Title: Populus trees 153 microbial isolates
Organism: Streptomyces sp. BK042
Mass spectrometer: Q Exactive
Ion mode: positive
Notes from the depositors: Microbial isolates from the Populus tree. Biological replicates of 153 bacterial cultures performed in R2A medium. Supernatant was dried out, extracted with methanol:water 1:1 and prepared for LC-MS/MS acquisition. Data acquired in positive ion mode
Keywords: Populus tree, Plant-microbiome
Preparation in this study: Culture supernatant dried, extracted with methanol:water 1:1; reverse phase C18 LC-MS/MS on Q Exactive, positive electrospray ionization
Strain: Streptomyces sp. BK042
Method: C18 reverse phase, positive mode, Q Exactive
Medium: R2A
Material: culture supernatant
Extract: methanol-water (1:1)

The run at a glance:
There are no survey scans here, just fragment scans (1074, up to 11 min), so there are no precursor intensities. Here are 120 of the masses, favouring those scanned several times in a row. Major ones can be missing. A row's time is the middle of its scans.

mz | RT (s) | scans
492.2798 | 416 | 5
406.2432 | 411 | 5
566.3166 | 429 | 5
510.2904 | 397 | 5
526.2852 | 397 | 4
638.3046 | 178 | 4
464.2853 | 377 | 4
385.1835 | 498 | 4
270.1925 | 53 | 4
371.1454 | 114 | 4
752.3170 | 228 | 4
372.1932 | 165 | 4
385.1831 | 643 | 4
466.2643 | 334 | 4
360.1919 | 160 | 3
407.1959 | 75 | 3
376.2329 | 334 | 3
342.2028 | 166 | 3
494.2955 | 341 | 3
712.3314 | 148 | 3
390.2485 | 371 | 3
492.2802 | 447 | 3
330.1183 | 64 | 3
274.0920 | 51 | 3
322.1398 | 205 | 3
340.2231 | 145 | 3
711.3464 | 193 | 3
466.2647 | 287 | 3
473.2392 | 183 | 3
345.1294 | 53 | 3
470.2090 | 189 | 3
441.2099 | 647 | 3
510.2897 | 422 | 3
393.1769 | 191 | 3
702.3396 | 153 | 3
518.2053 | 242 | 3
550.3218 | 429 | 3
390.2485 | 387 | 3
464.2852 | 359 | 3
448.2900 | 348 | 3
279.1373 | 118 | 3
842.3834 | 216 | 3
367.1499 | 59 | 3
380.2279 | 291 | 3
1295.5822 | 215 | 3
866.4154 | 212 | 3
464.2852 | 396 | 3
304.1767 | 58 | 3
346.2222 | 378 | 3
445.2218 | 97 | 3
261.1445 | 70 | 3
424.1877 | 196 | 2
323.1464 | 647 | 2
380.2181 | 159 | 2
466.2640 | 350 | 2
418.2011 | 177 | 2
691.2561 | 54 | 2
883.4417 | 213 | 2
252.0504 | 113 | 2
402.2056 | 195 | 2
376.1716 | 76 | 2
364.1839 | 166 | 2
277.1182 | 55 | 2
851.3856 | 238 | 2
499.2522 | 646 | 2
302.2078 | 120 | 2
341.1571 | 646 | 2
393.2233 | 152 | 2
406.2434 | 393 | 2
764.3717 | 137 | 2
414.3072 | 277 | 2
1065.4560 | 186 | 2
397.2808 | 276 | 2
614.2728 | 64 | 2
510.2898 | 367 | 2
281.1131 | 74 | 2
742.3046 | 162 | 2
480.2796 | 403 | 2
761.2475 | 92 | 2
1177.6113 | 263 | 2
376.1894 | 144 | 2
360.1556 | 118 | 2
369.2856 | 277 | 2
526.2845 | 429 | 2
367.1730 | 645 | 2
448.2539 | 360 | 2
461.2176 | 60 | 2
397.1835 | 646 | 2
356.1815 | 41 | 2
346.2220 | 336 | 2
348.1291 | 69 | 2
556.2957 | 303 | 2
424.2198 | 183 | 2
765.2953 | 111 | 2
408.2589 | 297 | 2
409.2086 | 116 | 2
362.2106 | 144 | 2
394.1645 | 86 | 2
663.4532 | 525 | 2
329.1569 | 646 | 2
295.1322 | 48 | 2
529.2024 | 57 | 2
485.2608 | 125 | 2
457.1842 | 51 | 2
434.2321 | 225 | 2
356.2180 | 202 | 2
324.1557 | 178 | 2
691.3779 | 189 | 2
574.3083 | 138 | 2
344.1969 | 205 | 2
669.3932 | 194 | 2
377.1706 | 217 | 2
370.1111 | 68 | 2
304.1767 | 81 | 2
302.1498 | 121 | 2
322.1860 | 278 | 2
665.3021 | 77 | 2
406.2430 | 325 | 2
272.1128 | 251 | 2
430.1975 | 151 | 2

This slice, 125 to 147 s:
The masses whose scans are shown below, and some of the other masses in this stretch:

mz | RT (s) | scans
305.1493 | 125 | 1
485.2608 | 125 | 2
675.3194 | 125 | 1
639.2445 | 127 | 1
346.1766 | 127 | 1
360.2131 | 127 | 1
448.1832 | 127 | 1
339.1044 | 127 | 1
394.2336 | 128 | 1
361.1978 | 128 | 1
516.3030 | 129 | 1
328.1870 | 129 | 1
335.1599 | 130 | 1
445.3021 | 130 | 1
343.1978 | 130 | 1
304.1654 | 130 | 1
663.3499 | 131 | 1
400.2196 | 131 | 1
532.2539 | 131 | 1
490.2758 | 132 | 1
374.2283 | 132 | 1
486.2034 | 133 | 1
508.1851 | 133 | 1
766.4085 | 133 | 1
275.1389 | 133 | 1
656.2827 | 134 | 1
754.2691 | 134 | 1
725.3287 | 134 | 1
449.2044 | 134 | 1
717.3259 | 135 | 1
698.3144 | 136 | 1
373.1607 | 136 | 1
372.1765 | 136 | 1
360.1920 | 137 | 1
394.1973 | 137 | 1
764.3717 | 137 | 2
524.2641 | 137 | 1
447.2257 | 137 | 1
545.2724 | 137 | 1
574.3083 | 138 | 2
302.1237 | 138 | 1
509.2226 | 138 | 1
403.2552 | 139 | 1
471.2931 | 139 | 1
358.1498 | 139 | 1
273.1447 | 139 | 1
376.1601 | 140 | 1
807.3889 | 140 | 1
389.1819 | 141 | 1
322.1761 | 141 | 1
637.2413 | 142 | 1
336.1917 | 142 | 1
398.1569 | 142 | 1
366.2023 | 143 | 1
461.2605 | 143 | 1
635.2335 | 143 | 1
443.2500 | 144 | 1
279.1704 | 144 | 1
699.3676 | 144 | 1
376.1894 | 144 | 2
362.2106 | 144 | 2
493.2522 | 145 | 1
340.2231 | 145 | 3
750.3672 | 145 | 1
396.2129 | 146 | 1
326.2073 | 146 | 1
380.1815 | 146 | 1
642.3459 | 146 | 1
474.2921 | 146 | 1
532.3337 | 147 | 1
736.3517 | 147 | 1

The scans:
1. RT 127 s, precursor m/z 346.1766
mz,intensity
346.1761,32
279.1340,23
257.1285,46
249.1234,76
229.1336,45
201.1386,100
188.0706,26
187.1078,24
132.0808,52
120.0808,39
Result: Tentative composition C18H24N3O4+. This ion alone may not settle the call. (p = 0.76).
Peaks:
m/z 346.1761 precursor
m/z 279.1340 C14H19N2O4+ loss of C4H5N
m/z 257.1285 C15H17N2O2+ loss of C3H7NO2
m/z 249.1234 C13H17N2O3+ loss of C5H7NO
m/z 229.1336 C14H17N2O+
m/z 201.1386 C13H17N2+
m/z 188.0706 C11H10NO2+
m/z 187.1078 C8H15N2O3+
m/z 132.0808 C9H10N+
m/z 120.0808 C8H10N+

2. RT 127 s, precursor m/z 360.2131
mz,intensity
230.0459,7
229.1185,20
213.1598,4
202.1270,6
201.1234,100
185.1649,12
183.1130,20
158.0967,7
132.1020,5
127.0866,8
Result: Likely formula C16H29N3O6 ([M+H]+, ion C16H30N3O6+). (p = 0.94).
Peaks:
m/z 229.1185 C10H17N2O4+
m/z 201.1234 C9H17N2O3+
m/z 185.1649 C10H21N2O+
m/z 183.1130 C9H15N2O2+
m/z 158.0967 C11H12N+
m/z 132.1020 C6H14NO2+
m/z 127.0866 C6H11N2O+

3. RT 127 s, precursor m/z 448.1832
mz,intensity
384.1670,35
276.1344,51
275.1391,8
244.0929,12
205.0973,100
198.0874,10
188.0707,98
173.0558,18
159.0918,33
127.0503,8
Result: Likely formula C20H25N5O7 ([M+H]+, ion C20H26N5O7+). (p = 1.00).
Possible structures for C20H25N5O7 [M+H]+ (probability):
CC(NC(=O)C(CC(=O)O)NC(=O)CN)C(=O)NC(Cc1c[nH]c2ccccc12)C(=O)O (in silico): 12%
CC(NC(=O)CNC(=O)C(N)CC(=O)O)C(=O)NC(Cc1c[nH]c2ccccc12)C(=O)O (in silico): 6%
not listed: 82%
Peaks:
m/z 384.1670 C19H22N5O4+ loss of CH2O2 + H2O
m/z 276.1344 C14H18N3O3+
m/z 275.1391 C15H19N2O3+
m/z 244.0929 C9H14N3O5+
m/z 205.0973 C11H13N2O2+
m/z 198.0874 C8H12N3O3+
m/z 188.0707 C11H10NO2+
m/z 173.0558 C6H9N2O4+
m/z 159.0918 C10H11N2+
m/z 127.0503 C5H7N2O2+

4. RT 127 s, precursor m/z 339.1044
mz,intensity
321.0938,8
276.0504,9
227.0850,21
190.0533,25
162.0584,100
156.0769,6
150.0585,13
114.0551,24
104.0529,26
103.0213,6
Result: Likely formula C12H22N2O5S2 ([M+H]+, ion C12H23N2O5S2+). (p = 0.97).
Peaks:
m/z 321.0938 C12H21N2O4S2+ loss of H2O
m/z 227.0850 C10H15N2O2S+
m/z 190.0533 C7H12NO3S+
m/z 162.0584 C6H12NO2S+
m/z 150.0585 C5H12NO2S+
m/z 114.0551 C5H8NO2+
m/z 104.0529 C4H10NS+
m/z 103.0213 C4H7OS+

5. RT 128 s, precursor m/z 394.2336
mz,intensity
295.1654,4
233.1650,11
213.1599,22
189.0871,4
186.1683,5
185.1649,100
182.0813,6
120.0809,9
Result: Tentatively Val-Leu-Tyr, CC(C)CC(NC(=O)C(N)C(C)C)C(=O)NC(Cc1ccc(O)cc1)C(=O)O or a related isomer (C20H31N3O5, [M+H]+). (p = 0.51). Likely class: Polypeptides.
Peaks:
m/z 233.1650 C14H21N2O+
m/z 213.1599 C11H21N2O2+
m/z 189.0871 C7H13N2O4+
m/z 185.1649 C10H21N2O+
m/z 182.0813 C9H12NO3+
m/z 120.0809 C8H10N+

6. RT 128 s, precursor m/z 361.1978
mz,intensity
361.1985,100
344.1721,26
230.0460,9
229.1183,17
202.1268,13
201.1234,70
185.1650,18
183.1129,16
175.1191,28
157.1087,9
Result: Neutral losses: NH3 to 344.1721, C6H8O6 to 185.1650. By mass alone: 157.1087 C6H13N4O+.

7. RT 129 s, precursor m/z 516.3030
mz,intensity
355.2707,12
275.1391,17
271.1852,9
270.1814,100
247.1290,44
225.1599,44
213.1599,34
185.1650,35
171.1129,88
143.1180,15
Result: Likely formula C23H41N5O8 ([M+H]+, ion C23H42N5O8+). (p = 0.96).
Peaks:
m/z 355.2707 C18H35N4O3+
m/z 275.1391 C15H19N2O3+
m/z 270.1814 C13H24N3O3+
m/z 247.1290 C10H19N2O5+
m/z 225.1599 C12H21N2O2+
m/z 213.1599 C11H21N2O2+
m/z 185.1650 C10H21N2O+
m/z 171.1129 C8H15N2O2+
m/z 143.1180 C7H15N2O+

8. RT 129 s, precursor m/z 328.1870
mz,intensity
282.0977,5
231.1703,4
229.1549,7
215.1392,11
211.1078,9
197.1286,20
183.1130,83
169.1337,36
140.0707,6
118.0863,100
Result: Likely formula C15H25N3O5 ([M+H]+, ion C15H26N3O5+). (p = 0.98).
Peaks:
m/z 231.1703 C11H23N2O3+ loss of C4H3NO2
m/z 229.1549 C11H21N2O3+ loss of C4H5NO2
m/z 215.1392 C10H19N2O3+
m/z 211.1078 C10H15N2O3+
m/z 197.1286 C10H17N2O2+
m/z 183.1130 C9H15N2O2+
m/z 169.1337 C9H17N2O+
m/z 140.0707 C7H10NO2+
m/z 118.0863 C5H12NO2+

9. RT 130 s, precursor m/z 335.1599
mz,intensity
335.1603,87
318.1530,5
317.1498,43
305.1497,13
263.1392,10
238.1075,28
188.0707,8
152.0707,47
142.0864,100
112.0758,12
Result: Likely formula C17H22N2O5 ([M+H]+, ion C17H23N2O5+). (p = 0.98).
Peaks:
m/z 335.1603 precursor
m/z 317.1498 C17H21N2O4+ loss of H2O
m/z 305.1497 C16H21N2O4+ loss of CH2O
m/z 263.1392 C14H19N2O3+ loss of C3H4O2
m/z 238.1075 C12H16NO4+ loss of C5H7NO
m/z 188.0707 C11H10NO2+
m/z 152.0707 C8H10NO2+
m/z 142.0864 C7H12NO2+
m/z 112.0758 C6H10NO+

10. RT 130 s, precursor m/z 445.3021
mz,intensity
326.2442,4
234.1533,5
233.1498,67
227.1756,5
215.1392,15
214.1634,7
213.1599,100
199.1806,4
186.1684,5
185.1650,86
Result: Likely formula C21H40N4O6 ([M+H]+, ion C21H41N4O6+). (p = 1.00).
Peaks:
m/z 233.1498 C10H21N2O4+
m/z 227.1756 C12H23N2O2+
m/z 215.1392 C10H19N2O3+
m/z 213.1599 C11H21N2O2+
m/z 185.1650 C10H21N2O+

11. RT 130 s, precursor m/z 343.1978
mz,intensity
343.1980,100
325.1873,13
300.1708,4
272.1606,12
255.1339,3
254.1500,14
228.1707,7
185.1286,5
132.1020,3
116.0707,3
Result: Tentative composition C15H27N4O5+. (p = 0.81).
Peaks:
m/z 343.1980 precursor
m/z 325.1873 C15H25N4O4+ loss of H2O
m/z 272.1606 C12H22N3O4+ loss of C3H5NO
m/z 255.1339 C12H19N2O4+ loss of C3H8N2O
m/z 254.1500 C12H20N3O3+ loss of C3H7NO2
m/z 228.1707 C11H22N3O2+
m/z 185.1286 C9H17N2O2+
m/z 132.1020 C6H14NO2+
m/z 116.0707 C5H10NO2+

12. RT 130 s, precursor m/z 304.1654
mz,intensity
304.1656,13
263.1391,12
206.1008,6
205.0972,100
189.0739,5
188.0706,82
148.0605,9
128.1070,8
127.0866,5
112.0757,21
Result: Tentatively Val-trp, CC(C)C(N)C(=O)NC(Cc1c[nH]c2ccccc12)C(=O)O or a related isomer (C16H21N3O3, [M+H]+). (p = 0.58). Likely class: Carboxylic acids and derivatives.
Peaks:
m/z 304.1656 precursor
m/z 263.1391 C14H19N2O3+ loss of C2H3N
m/z 205.0972 C11H13N2O2+ loss of C5H9NO
m/z 188.0706 C11H10NO2+
m/z 128.1070 C7H14NO+
m/z 127.0866 C6H11N2O+
m/z 112.0757 C6H10NO+

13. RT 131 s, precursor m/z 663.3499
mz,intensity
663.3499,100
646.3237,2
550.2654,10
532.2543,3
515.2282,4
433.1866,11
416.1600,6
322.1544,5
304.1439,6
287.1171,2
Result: Neutral losses: NH3 to 646.3237.

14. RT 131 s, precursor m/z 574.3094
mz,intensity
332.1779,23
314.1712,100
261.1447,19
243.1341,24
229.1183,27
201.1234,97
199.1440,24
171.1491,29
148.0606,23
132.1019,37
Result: By mass alone: 171.1491 C9H19N2O+, 148.0606 C5H10NO4+, 132.1019 C6H14NO2+. Formula candidates: C25H44N5O10+ 0.27.

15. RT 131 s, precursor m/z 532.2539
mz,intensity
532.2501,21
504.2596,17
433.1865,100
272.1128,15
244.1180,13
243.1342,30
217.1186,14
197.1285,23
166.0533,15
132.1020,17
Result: Neutral losses: CO to 504.2596. By mass alone: 132.1020 C6H14NO2+.

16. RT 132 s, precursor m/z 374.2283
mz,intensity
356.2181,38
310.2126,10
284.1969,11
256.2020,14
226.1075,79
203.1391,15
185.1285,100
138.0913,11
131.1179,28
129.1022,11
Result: Likely formula C17H31N3O6 ([M+H]+, ion C17H32N3O6+). (p = 0.98).
Peaks:
m/z 356.2181 C17H30N3O5+ loss of H2O
m/z 310.2126 C16H28N3O3+ loss of CH2O2 + H2O
m/z 284.1969 C14H26N3O3+ loss of C3H6O3
m/z 256.2020 C13H26N3O2+
m/z 226.1075 C11H16NO4+
m/z 203.1391 C9H19N2O3+
m/z 185.1285 C9H17N2O2+
m/z 138.0913 C8H12NO+
m/z 131.1179 C6H15N2O+
m/z 129.1022 C6H13N2O+

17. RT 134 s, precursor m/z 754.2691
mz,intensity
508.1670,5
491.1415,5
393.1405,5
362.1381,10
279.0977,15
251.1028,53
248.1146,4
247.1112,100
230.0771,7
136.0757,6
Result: By mass alone: 136.0757 C8H10NO+.

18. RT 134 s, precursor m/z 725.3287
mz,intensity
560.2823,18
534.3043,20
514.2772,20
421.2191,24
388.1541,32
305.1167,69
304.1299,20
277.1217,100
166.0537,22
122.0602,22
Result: By mass alone: 122.0602 C7H8NO+.

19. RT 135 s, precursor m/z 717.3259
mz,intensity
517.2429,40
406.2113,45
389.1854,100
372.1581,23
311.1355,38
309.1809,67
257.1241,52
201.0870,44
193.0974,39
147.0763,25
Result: By mass alone: 147.0763 C5H11N2O3+.

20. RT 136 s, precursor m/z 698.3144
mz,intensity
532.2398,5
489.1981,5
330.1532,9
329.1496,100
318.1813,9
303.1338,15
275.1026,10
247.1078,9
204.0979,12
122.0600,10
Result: By mass alone: 122.0600 C7H8NO+. Formula candidates: C32H48N3O14+ 0.08.

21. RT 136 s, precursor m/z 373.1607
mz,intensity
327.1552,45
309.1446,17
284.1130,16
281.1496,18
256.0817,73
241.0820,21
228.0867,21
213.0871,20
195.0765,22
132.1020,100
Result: Likely formula C16H24N2O8 ([M+H]+, ion C16H25N2O8+). (p = 0.83).
Peaks:
m/z 327.1552 C15H23N2O6+ loss of CH2O2
m/z 309.1446 C15H21N2O5+ loss of CH2O2 + H2O
m/z 284.1130 C13H18NO6+ loss of C3H7NO2
m/z 281.1496 C14H21N2O4+ loss of C2H4O4
m/z 256.0817 C11H14NO6+
m/z 241.0820 C10H13N2O5+
m/z 228.0867 C10H14NO5+
m/z 213.0871 C9H13N2O4+
m/z 195.0765 C9H11N2O3+
m/z 132.1020 C6H14NO2+

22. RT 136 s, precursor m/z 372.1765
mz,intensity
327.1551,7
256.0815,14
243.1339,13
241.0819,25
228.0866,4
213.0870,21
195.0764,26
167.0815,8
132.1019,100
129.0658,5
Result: Likely formula C16H25N3O7 ([M+H]+, ion C16H26N3O7+). (p = 0.72).
Possible structures (probability):
Glu-Glu-Ile, CCC(C)C(NC(=O)C(CCC(=O)O)NC(=O)C(N)CCC(=O)O)C(=O)O as [M+H-H2O]+: 5%
Glu-Glu-Leu, CC(C)CC(NC(=O)C(CCC(=O)O)NC(=O)C(N)CCC(=O)O)C(=O)O as [M+H-H2O]+: 4%
CCC(C)C(NC(=O)C(CCC(=O)O)NC(=O)C1CCC(=O)N1)C(=O)O as [M+H]+ (in silico): 4%
not listed: 87%
Peaks:
m/z 327.1551 C15H23N2O6+ loss of CH3NO
m/z 256.0815 C11H14NO6+
m/z 243.1339 C11H19N2O4+
m/z 241.0819 C10H13N2O5+
m/z 228.0866 C10H14NO5+
m/z 213.0870 C9H13N2O4+
m/z 195.0764 C9H11N2O3+
m/z 167.0815 C8H11N2O2+
m/z 132.1019 C6H14NO2+
m/z 129.0658 C5H9N2O2+

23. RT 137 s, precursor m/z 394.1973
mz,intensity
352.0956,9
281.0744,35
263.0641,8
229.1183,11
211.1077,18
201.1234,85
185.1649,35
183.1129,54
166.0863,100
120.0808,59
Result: Likely formula C19H27N3O6 ([M+H]+, ion C19H28N3O6+). (p = 0.98). Likely class: Polypeptides.
Possible structures for C19H27N3O6 [M+H]+ (probability):
Glu-Val-Phe, CC(C)C(NC(=O)C(N)CCC(=O)O)C(=O)NC(Cc1ccccc1)C(=O)O: 10%
not listed: 90%
Peaks:
m/z 229.1183 C10H17N2O4+
m/z 211.1077 C10H15N2O3+
m/z 201.1234 C9H17N2O3+
m/z 185.1649 C10H21N2O+
m/z 183.1129 C9H15N2O2+
m/z 166.0863 C9H12NO2+
m/z 120.0808 C8H10N+

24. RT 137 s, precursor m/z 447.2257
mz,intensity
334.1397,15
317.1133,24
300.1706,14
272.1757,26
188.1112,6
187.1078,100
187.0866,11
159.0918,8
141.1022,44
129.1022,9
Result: By mass alone: 159.0918 C10H11N2+, 141.1022 C7H13N2O+, 129.1022 C6H13N2O+. Formula candidates: C19H33N6NaO3P+ 0.13.

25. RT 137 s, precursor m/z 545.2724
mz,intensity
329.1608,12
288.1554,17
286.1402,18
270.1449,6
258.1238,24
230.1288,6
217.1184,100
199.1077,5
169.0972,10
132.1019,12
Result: Likely formula C26H36N6O7 ([M+H]+, ion C26H37N6O7+). (p = 0.99).
Possible structures for C26H36N6O7 [M+H]+ (probability):
CC(NC(=O)C(N)Cc1c[nH]c2ccccc12)C(=O)NC(C)C(=O)N1CCCC1C(=O)NC(C(=O)O)C(C)O (in silico): 12%
CC(N)C(=O)NC(Cc1c[nH]c2ccccc12)C(=O)NC(C)C(=O)N1CCCC1C(=O)NC(C(=O)O)C(C)O (in silico): 10%
not listed: 78%
Peaks:
m/z 288.1554 C12H22N3O5+
m/z 286.1402 C12H20N3O5+
m/z 270.1449 C12H20N3O4+
m/z 258.1238 C14H16N3O2+
m/z 230.1288 C13H16N3O+
m/z 217.1184 C9H17N2O4+
m/z 199.1077 C9H15N2O3+
m/z 169.0972 C8H13N2O2+
m/z 132.1019 C6H14NO2+

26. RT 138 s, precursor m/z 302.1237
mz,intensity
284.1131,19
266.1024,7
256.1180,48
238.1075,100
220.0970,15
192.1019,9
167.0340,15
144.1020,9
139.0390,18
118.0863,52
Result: Likely formula C13H19NO7 ([M+H]+, ion C13H20NO7+). (p = 0.98).
Peaks:
m/z 284.1131 C13H18NO6+ loss of H2O
m/z 266.1024 C13H16NO5+ loss of 2 H2O
m/z 256.1180 C12H18NO5+ loss of CH2O2
m/z 238.1075 C12H16NO4+ loss of CH2O2 + H2O
m/z 220.0970 C12H14NO3+
m/z 192.1019 C11H14NO2+
m/z 167.0340 C8H7O4+
m/z 144.1020 C7H14NO2+
m/z 139.0390 C7H7O3+
m/z 118.0863 C5H12NO2+

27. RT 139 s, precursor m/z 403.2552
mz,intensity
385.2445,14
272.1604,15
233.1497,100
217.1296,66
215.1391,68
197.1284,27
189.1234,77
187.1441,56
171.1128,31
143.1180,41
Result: Likely formula C18H34N4O6 ([M+H]+, ion C18H35N4O6+). (p = 1.00).
Peaks:
m/z 385.2445 C18H33N4O5+ loss of H2O
m/z 272.1604 C12H22N3O4+
m/z 233.1497 C10H21N2O4+
m/z 217.1296 C8H17N4O3+
m/z 215.1391 C10H19N2O3+
m/z 197.1284 C10H17N2O2+
m/z 189.1234 C8H17N2O3+
m/z 187.1441 C9H19N2O2+
m/z 171.1128 C8H15N2O2+
m/z 143.1180 C7H15N2O+

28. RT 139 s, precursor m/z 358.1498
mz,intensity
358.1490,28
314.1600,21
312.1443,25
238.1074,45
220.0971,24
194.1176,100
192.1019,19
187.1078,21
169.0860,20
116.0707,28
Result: The ion is C16H24NO8+. (p = 1.00).
Peaks:
m/z 358.1490 precursor
m/z 314.1600 C15H24NO6+ loss of CO2
m/z 312.1443 C15H22NO6+ loss of CH2O2
m/z 238.1074 C12H16NO4+
m/z 220.0971 C12H14NO3+
m/z 194.1176 C11H16NO2+
m/z 192.1019 C11H14NO2+
m/z 169.0860 C9H13O3+
m/z 116.0707 C5H10NO2+

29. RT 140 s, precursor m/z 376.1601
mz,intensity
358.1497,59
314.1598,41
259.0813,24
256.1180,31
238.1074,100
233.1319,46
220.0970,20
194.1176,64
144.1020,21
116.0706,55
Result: The ion is C16H26NO9+. (p = 0.99).
Peaks:
m/z 358.1497 C16H24NO8+ loss of H2O
m/z 314.1598 C15H24NO6+ loss of CH2O3
m/z 259.0813 C11H15O7+
m/z 256.1180 C12H18NO5+
m/z 238.1074 C12H16NO4+
m/z 194.1176 C11H16NO2+
m/z 144.1020 C7H14NO2+
m/z 116.0706 C5H10NO2+

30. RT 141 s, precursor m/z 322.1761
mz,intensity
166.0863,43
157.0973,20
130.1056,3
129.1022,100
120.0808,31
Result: Likely formula C16H23N3O4 ([M+H]+, ion C16H24N3O4+). (p = 1.00).
Peaks:
m/z 166.0863 C9H12NO2+
m/z 157.0973 C7H13N2O2+
m/z 129.1022 C6H13N2O+
m/z 120.0808 C8H10N+

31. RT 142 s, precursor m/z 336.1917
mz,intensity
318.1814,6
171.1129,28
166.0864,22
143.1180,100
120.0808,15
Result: Likely formula C17H25N3O4 ([M+H]+, ion C17H26N3O4+). (p = 0.97).
Possible structures for C17H25N3O4 [M+H]+ (probability):
Gly-Leu-Phe, CC(C)CC(NC(=O)CN)C(=O)NC(Cc1ccccc1)C(=O)O: 13%
Leu-Gly-Phe, CC(C)CC(N)C(=O)NCC(=O)NC(Cc1ccccc1)C(=O)O: 5%
Val-Ala-Phe, CC(NC(=O)C(N)C(C)C)C(=O)NC(Cc1ccccc1)C(=O)O: 4%
not listed: 78%
Peaks:
m/z 318.1814 C17H24N3O3+ loss of H2O
m/z 171.1129 C8H15N2O2+
m/z 166.0864 C9H12NO2+
m/z 143.1180 C7H15N2O+
m/z 120.0808 C8H10N+

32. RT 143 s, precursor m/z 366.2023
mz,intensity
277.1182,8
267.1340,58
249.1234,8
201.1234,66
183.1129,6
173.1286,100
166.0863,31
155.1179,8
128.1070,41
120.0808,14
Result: Likely formula C18H27N3O5 ([M+H]+, ion C18H28N3O5+). (p = 0.99).
Possible structures for C18H27N3O5 [M+H]+ (probability):
Val-Thr-Phe, CC(C)C(N)C(=O)NC(C(=O)NC(Cc1ccccc1)C(=O)O)C(C)O: 44%
not listed: 56%
Peaks:
m/z 277.1182 C14H17N2O4+ loss of C4H11NO
m/z 267.1340 C13H19N2O4+ loss of C5H9NO
m/z 249.1234 C13H17N2O3+
m/z 201.1234 C9H17N2O3+
m/z 183.1129 C9H15N2O2+
m/z 173.1286 C8H17N2O2+
m/z 166.0863 C9H12NO2+
m/z 155.1179 C8H15N2O+
m/z 128.1070 C7H14NO+
m/z 120.0808 C8H10N+

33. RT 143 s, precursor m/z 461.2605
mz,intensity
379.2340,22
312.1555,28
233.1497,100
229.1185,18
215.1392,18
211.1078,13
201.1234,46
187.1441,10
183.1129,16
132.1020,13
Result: Likely formula C20H36N4O8 ([M+H]+, ion C20H37N4O8+). (p = 1.00).
Peaks:
m/z 312.1555 C14H22N3O5+
m/z 233.1497 C10H21N2O4+
m/z 229.1185 C10H17N2O4+
m/z 215.1392 C10H19N2O3+
m/z 211.1078 C10H15N2O3+
m/z 201.1234 C9H17N2O3+
m/z 187.1441 C9H19N2O2+
m/z 183.1129 C9H15N2O2+
m/z 132.1020 C6H14NO2+

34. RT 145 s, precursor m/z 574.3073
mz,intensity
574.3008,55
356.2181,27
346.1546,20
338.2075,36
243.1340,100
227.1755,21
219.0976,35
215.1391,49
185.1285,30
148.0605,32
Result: By mass alone: 148.0605 C5H10NO4+.

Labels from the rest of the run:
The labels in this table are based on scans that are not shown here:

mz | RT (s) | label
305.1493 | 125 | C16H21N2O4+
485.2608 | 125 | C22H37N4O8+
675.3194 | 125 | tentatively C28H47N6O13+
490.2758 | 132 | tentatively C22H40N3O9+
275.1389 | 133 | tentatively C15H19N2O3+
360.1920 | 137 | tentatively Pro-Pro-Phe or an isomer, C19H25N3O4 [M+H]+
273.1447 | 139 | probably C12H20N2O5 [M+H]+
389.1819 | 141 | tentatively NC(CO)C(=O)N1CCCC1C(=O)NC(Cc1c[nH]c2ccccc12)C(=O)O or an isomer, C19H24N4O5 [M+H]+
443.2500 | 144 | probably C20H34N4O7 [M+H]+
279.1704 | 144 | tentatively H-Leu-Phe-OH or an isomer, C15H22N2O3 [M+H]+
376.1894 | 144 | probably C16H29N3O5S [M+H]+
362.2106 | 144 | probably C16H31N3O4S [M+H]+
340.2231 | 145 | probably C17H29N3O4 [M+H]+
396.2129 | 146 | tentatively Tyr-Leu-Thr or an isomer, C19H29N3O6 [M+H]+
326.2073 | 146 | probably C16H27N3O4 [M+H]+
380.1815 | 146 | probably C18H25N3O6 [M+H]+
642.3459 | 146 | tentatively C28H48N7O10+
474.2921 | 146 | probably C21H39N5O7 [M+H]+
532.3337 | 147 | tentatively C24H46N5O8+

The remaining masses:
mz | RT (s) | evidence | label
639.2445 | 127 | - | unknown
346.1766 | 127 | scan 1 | tentatively C18H24N3O4+
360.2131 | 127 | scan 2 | probably C16H29N3O6 [M+H]+
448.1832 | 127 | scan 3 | probably C20H25N5O7 [M+H]+
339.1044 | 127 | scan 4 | probably C12H22N2O5S2 [M+H]+
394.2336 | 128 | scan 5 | tentatively Val-Leu-Tyr or an isomer, C20H31N3O5 [M+H]+
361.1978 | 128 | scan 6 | unknown
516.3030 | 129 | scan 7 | probably C23H41N5O8 [M+H]+
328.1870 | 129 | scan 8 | probably C15H25N3O5 [M+H]+
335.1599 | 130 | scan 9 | probably C17H22N2O5 [M+H]+
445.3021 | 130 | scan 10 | probably C21H40N4O6 [M+H]+
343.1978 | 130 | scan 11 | tentatively C15H27N4O5+
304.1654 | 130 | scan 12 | tentatively Val-trp or an isomer, C16H21N3O3 [M+H]+
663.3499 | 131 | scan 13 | unknown
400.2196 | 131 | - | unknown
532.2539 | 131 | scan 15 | unknown
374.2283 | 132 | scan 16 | probably C17H31N3O6 [M+H]+
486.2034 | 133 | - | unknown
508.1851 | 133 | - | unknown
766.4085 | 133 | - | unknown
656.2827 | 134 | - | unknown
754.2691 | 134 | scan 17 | unknown
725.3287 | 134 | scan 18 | unknown
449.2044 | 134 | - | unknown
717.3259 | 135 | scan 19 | unknown
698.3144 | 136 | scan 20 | unknown
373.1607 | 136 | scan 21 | probably C16H24N2O8 [M+H]+
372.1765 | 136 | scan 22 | probably C16H25N3O7 [M+H]+
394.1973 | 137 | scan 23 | probably C19H27N3O6 [M+H]+
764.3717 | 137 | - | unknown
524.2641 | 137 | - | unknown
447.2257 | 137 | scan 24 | unknown
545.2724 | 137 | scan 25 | probably C26H36N6O7 [M+H]+
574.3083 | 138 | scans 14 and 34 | unknown
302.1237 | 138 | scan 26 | probably C13H19NO7 [M+H]+
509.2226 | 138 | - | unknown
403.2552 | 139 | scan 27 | probably C18H34N4O6 [M+H]+
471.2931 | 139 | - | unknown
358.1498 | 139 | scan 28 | C16H24NO8+
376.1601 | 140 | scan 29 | C16H26NO9+
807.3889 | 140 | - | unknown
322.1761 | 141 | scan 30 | probably C16H23N3O4 [M+H]+
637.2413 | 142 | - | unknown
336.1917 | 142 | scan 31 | probably C17H25N3O4 [M+H]+
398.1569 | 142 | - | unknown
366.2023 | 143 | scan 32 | probably C18H27N3O5 [M+H]+
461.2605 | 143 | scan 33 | probably C20H36N4O8 [M+H]+
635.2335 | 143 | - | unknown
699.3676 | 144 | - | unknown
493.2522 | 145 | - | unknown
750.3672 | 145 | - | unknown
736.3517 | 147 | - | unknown